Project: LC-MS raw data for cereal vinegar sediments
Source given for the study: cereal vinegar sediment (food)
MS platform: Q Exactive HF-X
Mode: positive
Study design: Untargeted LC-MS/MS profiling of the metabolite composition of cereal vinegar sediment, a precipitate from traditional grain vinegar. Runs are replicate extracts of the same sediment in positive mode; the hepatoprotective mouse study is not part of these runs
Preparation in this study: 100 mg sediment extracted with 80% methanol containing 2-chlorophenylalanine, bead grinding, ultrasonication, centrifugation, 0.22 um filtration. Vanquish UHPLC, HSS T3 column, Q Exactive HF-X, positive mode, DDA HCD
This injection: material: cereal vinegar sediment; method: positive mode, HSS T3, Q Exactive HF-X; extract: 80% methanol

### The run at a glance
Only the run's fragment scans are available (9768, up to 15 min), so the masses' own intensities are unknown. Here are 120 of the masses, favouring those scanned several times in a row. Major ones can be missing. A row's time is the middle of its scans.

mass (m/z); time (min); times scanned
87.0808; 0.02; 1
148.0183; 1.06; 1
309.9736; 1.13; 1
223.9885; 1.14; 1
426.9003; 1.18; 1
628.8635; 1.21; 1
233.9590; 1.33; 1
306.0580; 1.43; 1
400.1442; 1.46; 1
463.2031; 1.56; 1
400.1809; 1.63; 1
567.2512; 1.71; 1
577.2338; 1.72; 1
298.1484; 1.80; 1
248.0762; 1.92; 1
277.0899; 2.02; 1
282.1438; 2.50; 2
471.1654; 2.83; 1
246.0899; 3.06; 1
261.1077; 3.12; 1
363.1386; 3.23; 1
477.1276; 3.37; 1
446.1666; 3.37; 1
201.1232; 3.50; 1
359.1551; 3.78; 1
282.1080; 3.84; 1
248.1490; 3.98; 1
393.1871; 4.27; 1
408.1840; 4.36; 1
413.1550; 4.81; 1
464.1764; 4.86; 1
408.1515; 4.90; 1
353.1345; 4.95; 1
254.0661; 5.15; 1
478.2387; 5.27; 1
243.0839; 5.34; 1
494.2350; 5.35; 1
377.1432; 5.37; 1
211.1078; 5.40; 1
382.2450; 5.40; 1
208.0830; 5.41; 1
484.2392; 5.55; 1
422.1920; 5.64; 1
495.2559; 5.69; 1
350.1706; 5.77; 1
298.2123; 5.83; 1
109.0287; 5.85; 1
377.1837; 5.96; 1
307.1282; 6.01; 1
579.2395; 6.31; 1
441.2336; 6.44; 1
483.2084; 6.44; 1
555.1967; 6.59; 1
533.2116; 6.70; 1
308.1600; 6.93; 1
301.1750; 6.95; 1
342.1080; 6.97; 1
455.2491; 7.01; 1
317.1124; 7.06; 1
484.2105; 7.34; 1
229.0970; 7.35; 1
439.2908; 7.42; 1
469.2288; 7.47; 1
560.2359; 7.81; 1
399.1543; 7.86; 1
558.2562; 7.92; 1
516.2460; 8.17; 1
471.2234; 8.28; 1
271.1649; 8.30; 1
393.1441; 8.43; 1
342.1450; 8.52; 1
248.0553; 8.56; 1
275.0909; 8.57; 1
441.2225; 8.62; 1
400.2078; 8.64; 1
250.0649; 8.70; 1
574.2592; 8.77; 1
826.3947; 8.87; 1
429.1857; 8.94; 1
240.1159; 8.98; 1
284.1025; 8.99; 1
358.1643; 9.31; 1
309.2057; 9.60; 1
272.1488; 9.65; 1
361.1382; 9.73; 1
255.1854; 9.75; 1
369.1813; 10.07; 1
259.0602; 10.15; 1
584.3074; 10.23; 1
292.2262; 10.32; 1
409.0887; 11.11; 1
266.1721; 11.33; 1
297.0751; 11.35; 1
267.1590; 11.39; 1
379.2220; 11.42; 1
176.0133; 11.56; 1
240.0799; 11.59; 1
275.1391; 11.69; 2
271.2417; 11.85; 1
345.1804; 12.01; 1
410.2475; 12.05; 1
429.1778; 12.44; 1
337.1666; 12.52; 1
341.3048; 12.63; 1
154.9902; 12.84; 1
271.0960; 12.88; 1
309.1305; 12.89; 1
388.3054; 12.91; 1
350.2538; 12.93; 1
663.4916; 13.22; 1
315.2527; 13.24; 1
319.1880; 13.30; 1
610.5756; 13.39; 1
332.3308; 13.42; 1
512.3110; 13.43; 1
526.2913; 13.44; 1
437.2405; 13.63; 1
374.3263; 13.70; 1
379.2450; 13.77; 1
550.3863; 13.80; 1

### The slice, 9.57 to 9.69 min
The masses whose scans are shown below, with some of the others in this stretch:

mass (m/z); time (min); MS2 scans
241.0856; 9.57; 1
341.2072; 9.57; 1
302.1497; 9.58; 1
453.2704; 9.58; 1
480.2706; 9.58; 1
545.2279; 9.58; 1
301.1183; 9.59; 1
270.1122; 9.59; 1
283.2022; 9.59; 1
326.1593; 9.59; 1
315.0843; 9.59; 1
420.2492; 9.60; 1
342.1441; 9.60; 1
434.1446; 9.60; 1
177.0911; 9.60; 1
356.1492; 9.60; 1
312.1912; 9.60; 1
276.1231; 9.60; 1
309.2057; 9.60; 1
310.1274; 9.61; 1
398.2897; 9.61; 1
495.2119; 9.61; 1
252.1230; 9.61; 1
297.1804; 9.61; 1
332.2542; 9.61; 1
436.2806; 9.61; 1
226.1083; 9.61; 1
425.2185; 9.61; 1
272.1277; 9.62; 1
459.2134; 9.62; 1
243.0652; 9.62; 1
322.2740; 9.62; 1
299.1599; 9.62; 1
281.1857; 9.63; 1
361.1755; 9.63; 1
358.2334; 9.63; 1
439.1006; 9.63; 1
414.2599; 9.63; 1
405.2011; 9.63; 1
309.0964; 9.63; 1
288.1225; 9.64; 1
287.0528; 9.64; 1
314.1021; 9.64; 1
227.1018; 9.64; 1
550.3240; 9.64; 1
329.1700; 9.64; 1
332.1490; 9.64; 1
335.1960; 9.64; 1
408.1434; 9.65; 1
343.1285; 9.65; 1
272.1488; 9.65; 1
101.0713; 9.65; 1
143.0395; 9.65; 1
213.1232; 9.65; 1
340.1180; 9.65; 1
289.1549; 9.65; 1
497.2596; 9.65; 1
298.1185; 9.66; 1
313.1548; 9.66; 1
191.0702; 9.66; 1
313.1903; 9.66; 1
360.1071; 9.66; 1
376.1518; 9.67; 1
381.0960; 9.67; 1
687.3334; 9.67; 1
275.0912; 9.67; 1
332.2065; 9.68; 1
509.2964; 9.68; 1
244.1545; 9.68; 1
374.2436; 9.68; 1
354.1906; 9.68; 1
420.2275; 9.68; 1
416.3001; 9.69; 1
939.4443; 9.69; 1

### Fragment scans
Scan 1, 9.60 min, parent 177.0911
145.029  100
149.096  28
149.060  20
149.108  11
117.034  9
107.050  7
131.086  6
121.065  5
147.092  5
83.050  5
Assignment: Best ion formula, uncertain: C11H13O2+.

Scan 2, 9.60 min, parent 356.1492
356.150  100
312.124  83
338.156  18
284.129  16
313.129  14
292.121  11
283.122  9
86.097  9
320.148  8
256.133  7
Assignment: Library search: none. Tentative formulas, best first: C20H22NO5+, score 0.91. If right, neutral C20H21NO5, [M+H]+. Under C20H22NO5+: assigned ions: 312.124 C18H18NO4+, 284.129 C17H18NO3+, 86.097 C5H12N+.

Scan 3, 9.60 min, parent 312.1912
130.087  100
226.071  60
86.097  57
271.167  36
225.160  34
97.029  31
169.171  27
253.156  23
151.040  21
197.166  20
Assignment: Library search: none. No confident formula. Small ions: 169.171 C10H21N2+, 130.087 C6H12NO2+, 97.029 C5H5O2+, 86.097 C5H12N+. Possible markers: 86.097 (leucine or isoleucine immonium).

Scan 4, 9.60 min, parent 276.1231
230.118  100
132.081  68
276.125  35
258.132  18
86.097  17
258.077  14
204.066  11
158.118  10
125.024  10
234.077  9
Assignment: Ion formula C15H18NO4+; adduct and structure open.
Assigned peaks:
  m/z 276.125 C15H18NO4+ precursor
  m/z 234.077 C12H12NO4+ loss of C3H6
  m/z 230.118 C14H16NO2+ loss of CH2O2
  m/z 204.066 C11H10NO3+ loss of C4H8O
  m/z 132.081 C9H10N+
  m/z 125.024 C6H5O3+
  m/z 86.097 C5H12N+

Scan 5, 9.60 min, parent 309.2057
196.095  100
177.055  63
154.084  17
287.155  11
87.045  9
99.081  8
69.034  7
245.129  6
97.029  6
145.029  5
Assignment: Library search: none. No confident formula. Small ions: 99.081 C6H11O+, 97.029 C5H5O2+, 87.045 C4H7O2+.

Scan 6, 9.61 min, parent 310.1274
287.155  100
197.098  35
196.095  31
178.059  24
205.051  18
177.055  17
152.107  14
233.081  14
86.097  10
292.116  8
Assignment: Best ion formula, uncertain: C15H20NO6+. This ion alone may not settle the call.

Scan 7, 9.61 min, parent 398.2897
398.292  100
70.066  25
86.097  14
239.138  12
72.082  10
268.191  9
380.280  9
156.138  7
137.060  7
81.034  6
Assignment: Ion formula C22H40NO5+; adduct and structure open.
Assigned peaks:
  m/z 398.292 C22H40NO5+ precursor
  m/z 380.280 C22H38NO4+ loss of H2O
  m/z 268.191 C15H26NO3+
  m/z 156.138 C9H18NO+
  m/z 137.060 C8H9O2+
  m/z 86.097 C5H12N+
  m/z 81.034 C5H5O+
  m/z 72.082 C4H10N+
  m/z 70.066 C4H8N+

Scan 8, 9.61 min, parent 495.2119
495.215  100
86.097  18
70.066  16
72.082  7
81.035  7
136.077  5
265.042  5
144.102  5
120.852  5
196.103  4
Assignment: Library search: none. No confident formula. Small ions: 144.102 C7H14NO2+, 136.077 C8H10NO+, 86.097 C5H12N+, 72.082 C4H10N+, 70.066 C4H8N+. Possible markers: 136.077 (tyrosine immonium), 86.097 (leucine or isoleucine immonium), 70.066 (proline immonium).

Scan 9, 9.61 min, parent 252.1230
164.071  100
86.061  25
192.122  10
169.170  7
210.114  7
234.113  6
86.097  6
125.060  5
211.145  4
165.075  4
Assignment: Ion C13H18NO4+, likely [M+H]+ of C13H17NO4; structure open.
Assigned peaks:
  m/z 234.113 C13H16NO3+ loss of H2O
  m/z 210.114 C11H16NO3+ loss of C2H2O
  m/z 164.071 C9H10NO2+ loss of C4H8O2
  m/z 125.060 C7H9O2+
  m/z 86.097 C5H12N+
  m/z 86.061 C4H8NO+

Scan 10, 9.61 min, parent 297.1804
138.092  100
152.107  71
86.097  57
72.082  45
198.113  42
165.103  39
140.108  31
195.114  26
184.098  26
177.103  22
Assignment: Best ion formula, uncertain: C15H25N2O4+.
Assigned peaks:
  m/z 198.113 C10H16NO3+ loss of C5H9NO
  m/z 195.114 C10H15N2O2+
  m/z 184.098 C9H14NO3+
  m/z 177.103 C10H13N2O+
  m/z 165.103 C9H13N2O+
  m/z 152.107 C9H14NO+
  m/z 140.108 C8H14NO+
  m/z 138.092 C8H12NO+
  m/z 86.097 C5H12N+
  m/z 72.082 C4H10N+

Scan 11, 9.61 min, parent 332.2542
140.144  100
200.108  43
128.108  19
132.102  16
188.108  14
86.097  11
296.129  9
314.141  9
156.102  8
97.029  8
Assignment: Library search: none. No confident formula. Small ions: 156.102 C8H14NO2+, 140.144 C9H18N+, 132.102 C6H14NO2+, 128.108 C7H14NO+, 97.029 C5H5O2+, 86.097 C5H12N+.

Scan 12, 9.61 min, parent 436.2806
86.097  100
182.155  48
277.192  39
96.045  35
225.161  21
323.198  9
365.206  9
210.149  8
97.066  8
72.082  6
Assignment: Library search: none. Tentative formulas, best first: C23H38N3O5+, score 0.41. Small ions: 97.066 C6H9O+, 96.045 C5H6NO+, 86.097 C5H12N+. Possible markers: 86.097 (leucine or isoleucine immonium).

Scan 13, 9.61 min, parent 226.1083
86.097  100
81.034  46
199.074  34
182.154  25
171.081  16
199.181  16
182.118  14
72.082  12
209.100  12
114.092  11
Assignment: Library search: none. No confident formula. Small ions: 114.092 C6H12NO+, 86.097 C5H12N+, 81.034 C5H5O+, 72.082 C4H10N+. Possible markers: 86.097 (leucine or isoleucine immonium).

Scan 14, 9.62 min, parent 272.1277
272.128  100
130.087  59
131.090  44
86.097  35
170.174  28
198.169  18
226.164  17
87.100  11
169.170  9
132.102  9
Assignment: Best ion formula, uncertain: C16H18NO3+. This ion alone may not settle the call.

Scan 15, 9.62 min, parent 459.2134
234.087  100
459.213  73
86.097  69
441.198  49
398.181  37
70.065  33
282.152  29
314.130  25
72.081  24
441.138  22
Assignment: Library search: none. No confident formula. Small ions: 86.097 C5H12N+, 72.081 C4H10N+, 70.065 C4H8N+. Possible markers: 86.097 (leucine or isoleucine immonium), 70.065 (proline immonium).

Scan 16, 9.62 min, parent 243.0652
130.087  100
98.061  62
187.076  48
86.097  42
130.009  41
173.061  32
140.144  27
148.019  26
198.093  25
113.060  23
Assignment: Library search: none. No confident formula. Small ions: 113.060 C6H9O2+, 98.061 C5H8NO+, 86.097 C5H12N+. Possible markers: 86.097 (leucine or isoleucine immonium).

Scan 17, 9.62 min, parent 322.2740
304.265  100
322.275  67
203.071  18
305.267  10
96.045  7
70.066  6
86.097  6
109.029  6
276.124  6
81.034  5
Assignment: Ion C20H36NO2+, likely [M+H]+ of C20H35NO2; structure open.
Assigned peaks:
  m/z 322.275 C20H36NO2+ precursor
  m/z 304.265 C20H34NO+ loss of H2O
  m/z 109.029 C6H5O2+
  m/z 96.045 C5H6NO+
  m/z 86.097 C5H12N+
  m/z 81.034 C5H5O+
  m/z 70.066 C4H8N+

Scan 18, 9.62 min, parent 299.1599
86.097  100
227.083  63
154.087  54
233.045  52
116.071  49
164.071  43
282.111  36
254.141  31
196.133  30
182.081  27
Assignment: Best ion formula, uncertain: C14H23N2O5+.
Assigned peaks:
  m/z 196.133 C11H18NO2+
  m/z 182.081 C9H12NO3+
  m/z 164.071 C9H10NO2+
  m/z 154.087 C8H12NO2+
  m/z 116.071 C5H10NO2+
  m/z 86.097 C5H12N+

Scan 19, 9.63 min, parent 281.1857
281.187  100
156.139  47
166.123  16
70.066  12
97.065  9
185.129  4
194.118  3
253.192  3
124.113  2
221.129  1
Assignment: Ion formula C15H25N2O3+; adduct and structure open.
Assigned peaks:
  m/z 281.187 C15H25N2O3+ precursor
  m/z 253.192 C14H25N2O2+ loss of CO
  m/z 194.118 C11H16NO2+ loss of C4H9NO
  m/z 185.129 C9H17N2O2+ loss of C6H8O
  m/z 166.123 C10H16NO+
  m/z 156.139 C9H18NO+
  m/z 124.113 C8H14N+
  m/z 97.065 C6H9O+
  m/z 70.066 C4H8N+

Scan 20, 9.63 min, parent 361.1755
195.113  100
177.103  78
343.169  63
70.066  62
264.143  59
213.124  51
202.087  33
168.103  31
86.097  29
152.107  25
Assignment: Ion C19H25N2O5+, likely [M+H]+ of C19H24N2O5; structure open.
Assigned peaks:
  m/z 213.124 C10H17N2O3+
  m/z 202.087 C12H12NO2+
  m/z 195.113 C10H15N2O2+
  m/z 177.103 C10H13N2O+
  m/z 168.103 C9H14NO2+
  m/z 152.107 C9H14NO+
  m/z 86.097 C5H12N+
  m/z 70.066 C4H8N+

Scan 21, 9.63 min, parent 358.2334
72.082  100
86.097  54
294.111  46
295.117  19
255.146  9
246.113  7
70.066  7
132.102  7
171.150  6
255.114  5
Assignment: Best ion formula, uncertain: C17H32N3O5+.
Assigned peaks:
  m/z 171.150 C9H19N2O+
  m/z 132.102 C6H14NO2+
  m/z 86.097 C5H12N+
  m/z 72.082 C4H10N+
  m/z 70.066 C4H8N+

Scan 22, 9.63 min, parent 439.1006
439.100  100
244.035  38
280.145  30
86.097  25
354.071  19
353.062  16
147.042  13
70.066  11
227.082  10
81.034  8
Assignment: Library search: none. No confident formula. Small ions: 86.097 C5H12N+, 81.034 C5H5O+, 70.066 C4H8N+. Possible markers: 86.097 (leucine or isoleucine immonium), 70.066 (proline immonium).

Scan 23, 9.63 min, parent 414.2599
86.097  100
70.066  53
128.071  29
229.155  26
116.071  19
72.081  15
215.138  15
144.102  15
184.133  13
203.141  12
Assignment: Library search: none. No confident formula. Small ions: 128.071 C6H10NO2+, 116.071 C5H10NO2+, 86.097 C5H12N+, 72.081 C4H10N+. Possible markers: 86.097 (leucine or isoleucine immonium).

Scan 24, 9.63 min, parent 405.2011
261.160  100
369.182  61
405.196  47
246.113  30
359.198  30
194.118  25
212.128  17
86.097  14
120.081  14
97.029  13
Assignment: Ion formula C21H29N2O6+; adduct and structure open.
Assigned peaks:
  m/z 369.182 C21H25N2O4+ loss of 2 H2O
  m/z 359.198 C20H27N2O4+ loss of CH2O2
  m/z 261.160 C15H21N2O2+
  m/z 246.113 C14H16NO3+
  m/z 212.128 C11H18NO3+
  m/z 194.118 C11H16NO2+
  m/z 120.081 C8H10N+
  m/z 97.029 C5H5O2+
  m/z 86.097 C5H12N+

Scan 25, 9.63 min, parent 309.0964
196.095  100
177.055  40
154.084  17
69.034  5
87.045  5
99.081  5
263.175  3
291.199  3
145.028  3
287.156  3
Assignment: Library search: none. No confident formula. Precursor loses C5H8O4 to 177.055. Small ions: 69.034 C4H5O+.

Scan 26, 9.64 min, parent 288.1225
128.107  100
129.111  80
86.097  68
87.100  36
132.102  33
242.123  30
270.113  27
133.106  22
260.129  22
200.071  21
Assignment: Ion C16H18NO4+, likely [M+H]+ of C16H17NO4; structure open.

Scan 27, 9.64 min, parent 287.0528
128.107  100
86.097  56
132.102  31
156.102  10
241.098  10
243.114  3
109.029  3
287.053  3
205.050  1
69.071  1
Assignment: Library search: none. No confident formula. Small ions: 86.097 C5H12N+. Possible markers: 86.097 (leucine or isoleucine immonium).

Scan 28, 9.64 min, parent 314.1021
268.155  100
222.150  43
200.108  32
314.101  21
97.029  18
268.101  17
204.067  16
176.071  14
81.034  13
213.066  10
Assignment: Best ion formula, uncertain: C17H16NO5+. This ion alone may not settle the call.

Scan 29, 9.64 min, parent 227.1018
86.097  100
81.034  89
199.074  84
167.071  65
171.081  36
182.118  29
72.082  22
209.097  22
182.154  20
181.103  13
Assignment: Best ion formula, uncertain: C10H15N2O4+. May be an in-source fragment.
Assigned peaks:
  m/z 167.071 C9H11O3+ loss of CH4N2O
  m/z 86.097 C5H12N+
  m/z 81.034 C5H5O+
  m/z 72.082 C4H10N+

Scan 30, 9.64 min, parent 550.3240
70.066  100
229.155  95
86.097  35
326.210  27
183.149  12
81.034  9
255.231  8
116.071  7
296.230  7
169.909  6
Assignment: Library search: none. No confident formula. Small ions: 116.071 C5H10NO2+, 86.097 C5H12N+, 81.034 C5H5O+. Possible markers: 86.097 (leucine or isoleucine immonium).

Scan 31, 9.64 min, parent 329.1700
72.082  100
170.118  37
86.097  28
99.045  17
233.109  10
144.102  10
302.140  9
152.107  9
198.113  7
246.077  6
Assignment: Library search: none. Tentative formulas, best first: C15H25N2O6+, score 0.80. If right, neutral C15H24N2O6, [M+H]+. Under C15H25N2O6+: fragment formulas: 198.113 C10H16NO3+, 170.118 C9H16NO2+, 152.107 C9H14NO+, 144.102 C7H14NO2+, 99.045 C5H7O2+, 86.097 C5H12N+, 72.082 C4H10N+.

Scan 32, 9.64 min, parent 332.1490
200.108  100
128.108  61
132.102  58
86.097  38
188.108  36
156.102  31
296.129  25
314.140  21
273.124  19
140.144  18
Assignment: Ion C18H22NO5+, likely [M+H]+ of C18H21NO5; structure open.
Assigned peaks:
  m/z 314.140 C18H20NO4+ loss of H2O
  m/z 296.129 C18H18NO3+ loss of 2 H2O
  m/z 200.108 C13H14NO+
  m/z 188.108 C12H14NO+
  m/z 156.102 C8H14NO2+
  m/z 132.102 C6H14NO2+
  m/z 128.108 C7H14NO+
  m/z 86.097 C5H12N+

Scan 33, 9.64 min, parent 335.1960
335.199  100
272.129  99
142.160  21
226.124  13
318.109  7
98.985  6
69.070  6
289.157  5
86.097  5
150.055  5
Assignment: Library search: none. Tentative formulas, best first: C18H27N2O4+, score 0.40. Small ions: 142.160 C9H20N+, 86.097 C5H12N+, 69.070 C5H9+.

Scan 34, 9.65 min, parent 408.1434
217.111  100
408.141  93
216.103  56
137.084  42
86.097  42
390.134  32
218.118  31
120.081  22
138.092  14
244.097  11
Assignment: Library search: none. Tentative formulas, best first: C23H22NO6+, score 0.75; C15H26N3O8S+, score 0.18. Under C23H22NO6+: fragment formulas: 390.134 C23H20NO5+, 218.118 C13H16NO2+, 216.103 C13H14NO2+, 138.092 C8H12NO+, 120.081 C8H10N+, 86.097 C5H12N+. Precursor loses H2O to 390.134.

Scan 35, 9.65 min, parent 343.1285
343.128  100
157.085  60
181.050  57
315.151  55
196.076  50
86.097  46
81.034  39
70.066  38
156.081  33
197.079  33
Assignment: Best ion formula, uncertain: C18H19N2O5+. This ion alone may not settle the call.
Assigned peaks:
  m/z 343.128 C18H19N2O5+ precursor
  m/z 196.076 C13H10NO+
  m/z 181.050 C9H9O4+
  m/z 156.081 C11H10N+
  m/z 86.097 C5H12N+
  m/z 81.034 C5H5O+
  m/z 70.066 C4H8N+

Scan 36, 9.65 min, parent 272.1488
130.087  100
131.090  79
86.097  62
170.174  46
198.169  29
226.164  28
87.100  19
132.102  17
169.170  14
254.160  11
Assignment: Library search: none. No confident formula. Small ions: 132.102 C6H14NO2+, 130.087 C6H12NO2+, 86.097 C5H12N+. Possible markers: 86.097 (leucine or isoleucine immonium).

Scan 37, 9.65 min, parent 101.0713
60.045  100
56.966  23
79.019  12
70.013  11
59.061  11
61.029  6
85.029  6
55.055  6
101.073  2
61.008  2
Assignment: Best ion formula, uncertain: C4H9N2O+. May be an in-source fragment.
Assigned peaks:
  m/z 60.045 C2H6NO+ loss of C2H3N
  m/z 59.061 C2H7N2+ loss of C2H2O

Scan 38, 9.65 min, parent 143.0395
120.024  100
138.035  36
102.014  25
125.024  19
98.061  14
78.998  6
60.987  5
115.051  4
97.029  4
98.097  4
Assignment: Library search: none. No confident formula. Small ions: 98.061 C5H8NO+.

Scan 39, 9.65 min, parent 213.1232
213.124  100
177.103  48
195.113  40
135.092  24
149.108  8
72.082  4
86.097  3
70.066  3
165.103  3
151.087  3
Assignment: Ion formula C10H17N2O3+; adduct and structure open.
Assigned peaks:
  m/z 213.124 C10H17N2O3+ precursor
  m/z 195.113 C10H15N2O2+ loss of H2O
  m/z 177.103 C10H13N2O+ loss of 2 H2O
  m/z 165.103 C9H13N2O+ loss of CH4O2
  m/z 151.087 C8H11N2O+ loss of C2H6O2
  m/z 149.108 C9H13N2+ loss of CH2O2 + H2O
  m/z 135.092 C8H11N2+ loss of C2H6O3
  m/z 86.097 C5H12N+
  m/z 72.082 C4H10N+
  m/z 70.066 C4H8N+

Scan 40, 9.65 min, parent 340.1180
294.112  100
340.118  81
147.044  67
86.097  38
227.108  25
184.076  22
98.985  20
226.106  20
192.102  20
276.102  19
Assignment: Ion formula C19H18NO5+; adduct and structure open.
Assigned peaks:
  m/z 340.118 C19H18NO5+ precursor
  m/z 227.108 C15H15O2+
  m/z 192.102 C11H14NO2+
  m/z 184.076 C12H10NO+
  m/z 147.044 C9H7O2+

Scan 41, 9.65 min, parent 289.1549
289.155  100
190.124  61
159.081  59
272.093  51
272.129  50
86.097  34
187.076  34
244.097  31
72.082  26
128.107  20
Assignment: Ion C16H21N2O3+, likely [M+H]+ of C16H20N2O3; structure open.
Assigned peaks:
  m/z 289.155 C16H21N2O3+ precursor
  m/z 272.129 C16H18NO3+ loss of NH3
  m/z 190.124 C12H16NO+ loss of C4H5NO2
  m/z 187.076 C12H11O2+
  m/z 159.081 C11H11O+
  m/z 128.107 C7H14NO+
  m/z 86.097 C5H12N+
  m/z 72.082 C4H10N+

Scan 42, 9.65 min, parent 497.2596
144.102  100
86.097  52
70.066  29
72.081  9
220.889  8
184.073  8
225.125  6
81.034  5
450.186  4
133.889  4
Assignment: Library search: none. No confident formula. Small ions: 144.102 C7H14NO2+, 86.097 C5H12N+, 81.034 C5H5O+, 72.081 C4H10N+.

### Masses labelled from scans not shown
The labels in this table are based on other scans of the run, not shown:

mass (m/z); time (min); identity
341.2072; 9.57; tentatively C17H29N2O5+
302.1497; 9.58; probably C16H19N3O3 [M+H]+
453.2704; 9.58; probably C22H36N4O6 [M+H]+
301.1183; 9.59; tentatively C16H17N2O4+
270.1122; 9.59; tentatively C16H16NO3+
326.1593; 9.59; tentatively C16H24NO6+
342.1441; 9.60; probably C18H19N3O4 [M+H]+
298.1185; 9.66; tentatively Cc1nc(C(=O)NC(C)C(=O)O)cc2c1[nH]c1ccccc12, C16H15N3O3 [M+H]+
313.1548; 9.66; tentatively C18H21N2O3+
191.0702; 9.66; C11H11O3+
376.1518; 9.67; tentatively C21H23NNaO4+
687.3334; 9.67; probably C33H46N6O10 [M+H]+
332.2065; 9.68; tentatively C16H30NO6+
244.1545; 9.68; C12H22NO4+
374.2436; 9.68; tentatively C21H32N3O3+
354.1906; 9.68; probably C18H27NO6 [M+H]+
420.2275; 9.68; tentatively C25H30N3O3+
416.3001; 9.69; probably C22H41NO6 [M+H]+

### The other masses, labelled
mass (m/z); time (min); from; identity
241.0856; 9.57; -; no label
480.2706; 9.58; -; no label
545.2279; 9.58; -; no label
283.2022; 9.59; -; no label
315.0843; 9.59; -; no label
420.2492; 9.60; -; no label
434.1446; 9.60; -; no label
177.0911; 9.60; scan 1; tentatively C11H13O2+
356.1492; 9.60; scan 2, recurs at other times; no label (perhaps background, or a peak's tail)
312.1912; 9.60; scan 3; no label
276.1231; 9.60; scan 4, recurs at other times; C15H18NO4+ (perhaps background, or a peak's tail)
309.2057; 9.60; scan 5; no label
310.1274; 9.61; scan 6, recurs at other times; tentatively C15H20NO6+ (perhaps background, or a peak's tail)
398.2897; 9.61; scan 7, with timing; probably [M+H-H2O]+ of the molecule that gives 416.3001 (C22H41NO6)
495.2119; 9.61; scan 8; no label
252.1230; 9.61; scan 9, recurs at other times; probably C13H17NO4 [M+H]+ (perhaps background, or a peak's tail)
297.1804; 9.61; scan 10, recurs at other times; tentatively C15H25N2O4+ (perhaps background, or a peak's tail)
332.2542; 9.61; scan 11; no label
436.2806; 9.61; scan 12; no label
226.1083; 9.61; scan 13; no label
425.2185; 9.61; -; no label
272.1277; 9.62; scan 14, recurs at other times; tentatively C16H18NO3+ (perhaps background, or a peak's tail)
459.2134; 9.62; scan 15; no label
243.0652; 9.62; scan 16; no label
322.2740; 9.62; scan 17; probably C20H35NO2 [M+H]+
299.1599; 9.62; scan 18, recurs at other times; tentatively C14H23N2O5+ (perhaps background, or a peak's tail)
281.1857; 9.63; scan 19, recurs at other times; C15H25N2O3+ (perhaps background, or a peak's tail)
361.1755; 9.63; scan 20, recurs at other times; probably C19H24N2O5 [M+H]+ (perhaps background, or a peak's tail)
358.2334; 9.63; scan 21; tentatively C17H32N3O5+
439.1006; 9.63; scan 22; no label
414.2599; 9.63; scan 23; no label
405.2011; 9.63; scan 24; C21H29N2O6+
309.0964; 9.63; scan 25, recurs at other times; no label (perhaps background, or a peak's tail)
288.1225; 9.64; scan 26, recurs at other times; probably C16H17NO4 [M+H]+ (perhaps background, or a peak's tail)
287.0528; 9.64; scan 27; no label
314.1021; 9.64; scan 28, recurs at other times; tentatively C17H16NO5+ (perhaps background, or a peak's tail)
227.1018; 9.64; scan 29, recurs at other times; tentatively C10H15N2O4+ (perhaps background, or a peak's tail)
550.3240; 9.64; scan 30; no label
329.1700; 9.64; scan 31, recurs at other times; no label (perhaps background, or a peak's tail)
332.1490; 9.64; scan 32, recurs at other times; probably C18H21NO5 [M+H]+ (perhaps background, or a peak's tail)
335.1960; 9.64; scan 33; no label
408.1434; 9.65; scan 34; no label
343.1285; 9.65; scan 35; tentatively C18H19N2O5+
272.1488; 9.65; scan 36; no label
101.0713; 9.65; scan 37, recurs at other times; tentatively C4H9N2O+ (perhaps background, or a peak's tail)
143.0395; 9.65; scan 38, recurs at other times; no label (perhaps background, or a peak's tail)
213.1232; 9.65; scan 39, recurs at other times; C10H17N2O3+ (perhaps background, or a peak's tail)
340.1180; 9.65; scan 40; C19H18NO5+
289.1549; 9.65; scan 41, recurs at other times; probably C16H20N2O3 [M+H]+ (perhaps background, or a peak's tail)
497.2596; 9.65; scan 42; no label
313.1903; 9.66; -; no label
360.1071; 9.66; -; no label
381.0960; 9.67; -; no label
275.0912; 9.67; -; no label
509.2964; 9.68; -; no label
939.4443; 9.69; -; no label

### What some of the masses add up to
- At 9.69 min, 2 masses probably come from one molecule, C22H41NO6: 416.3001 [M+H]+ and 398.2897 [M+H-H2O]+.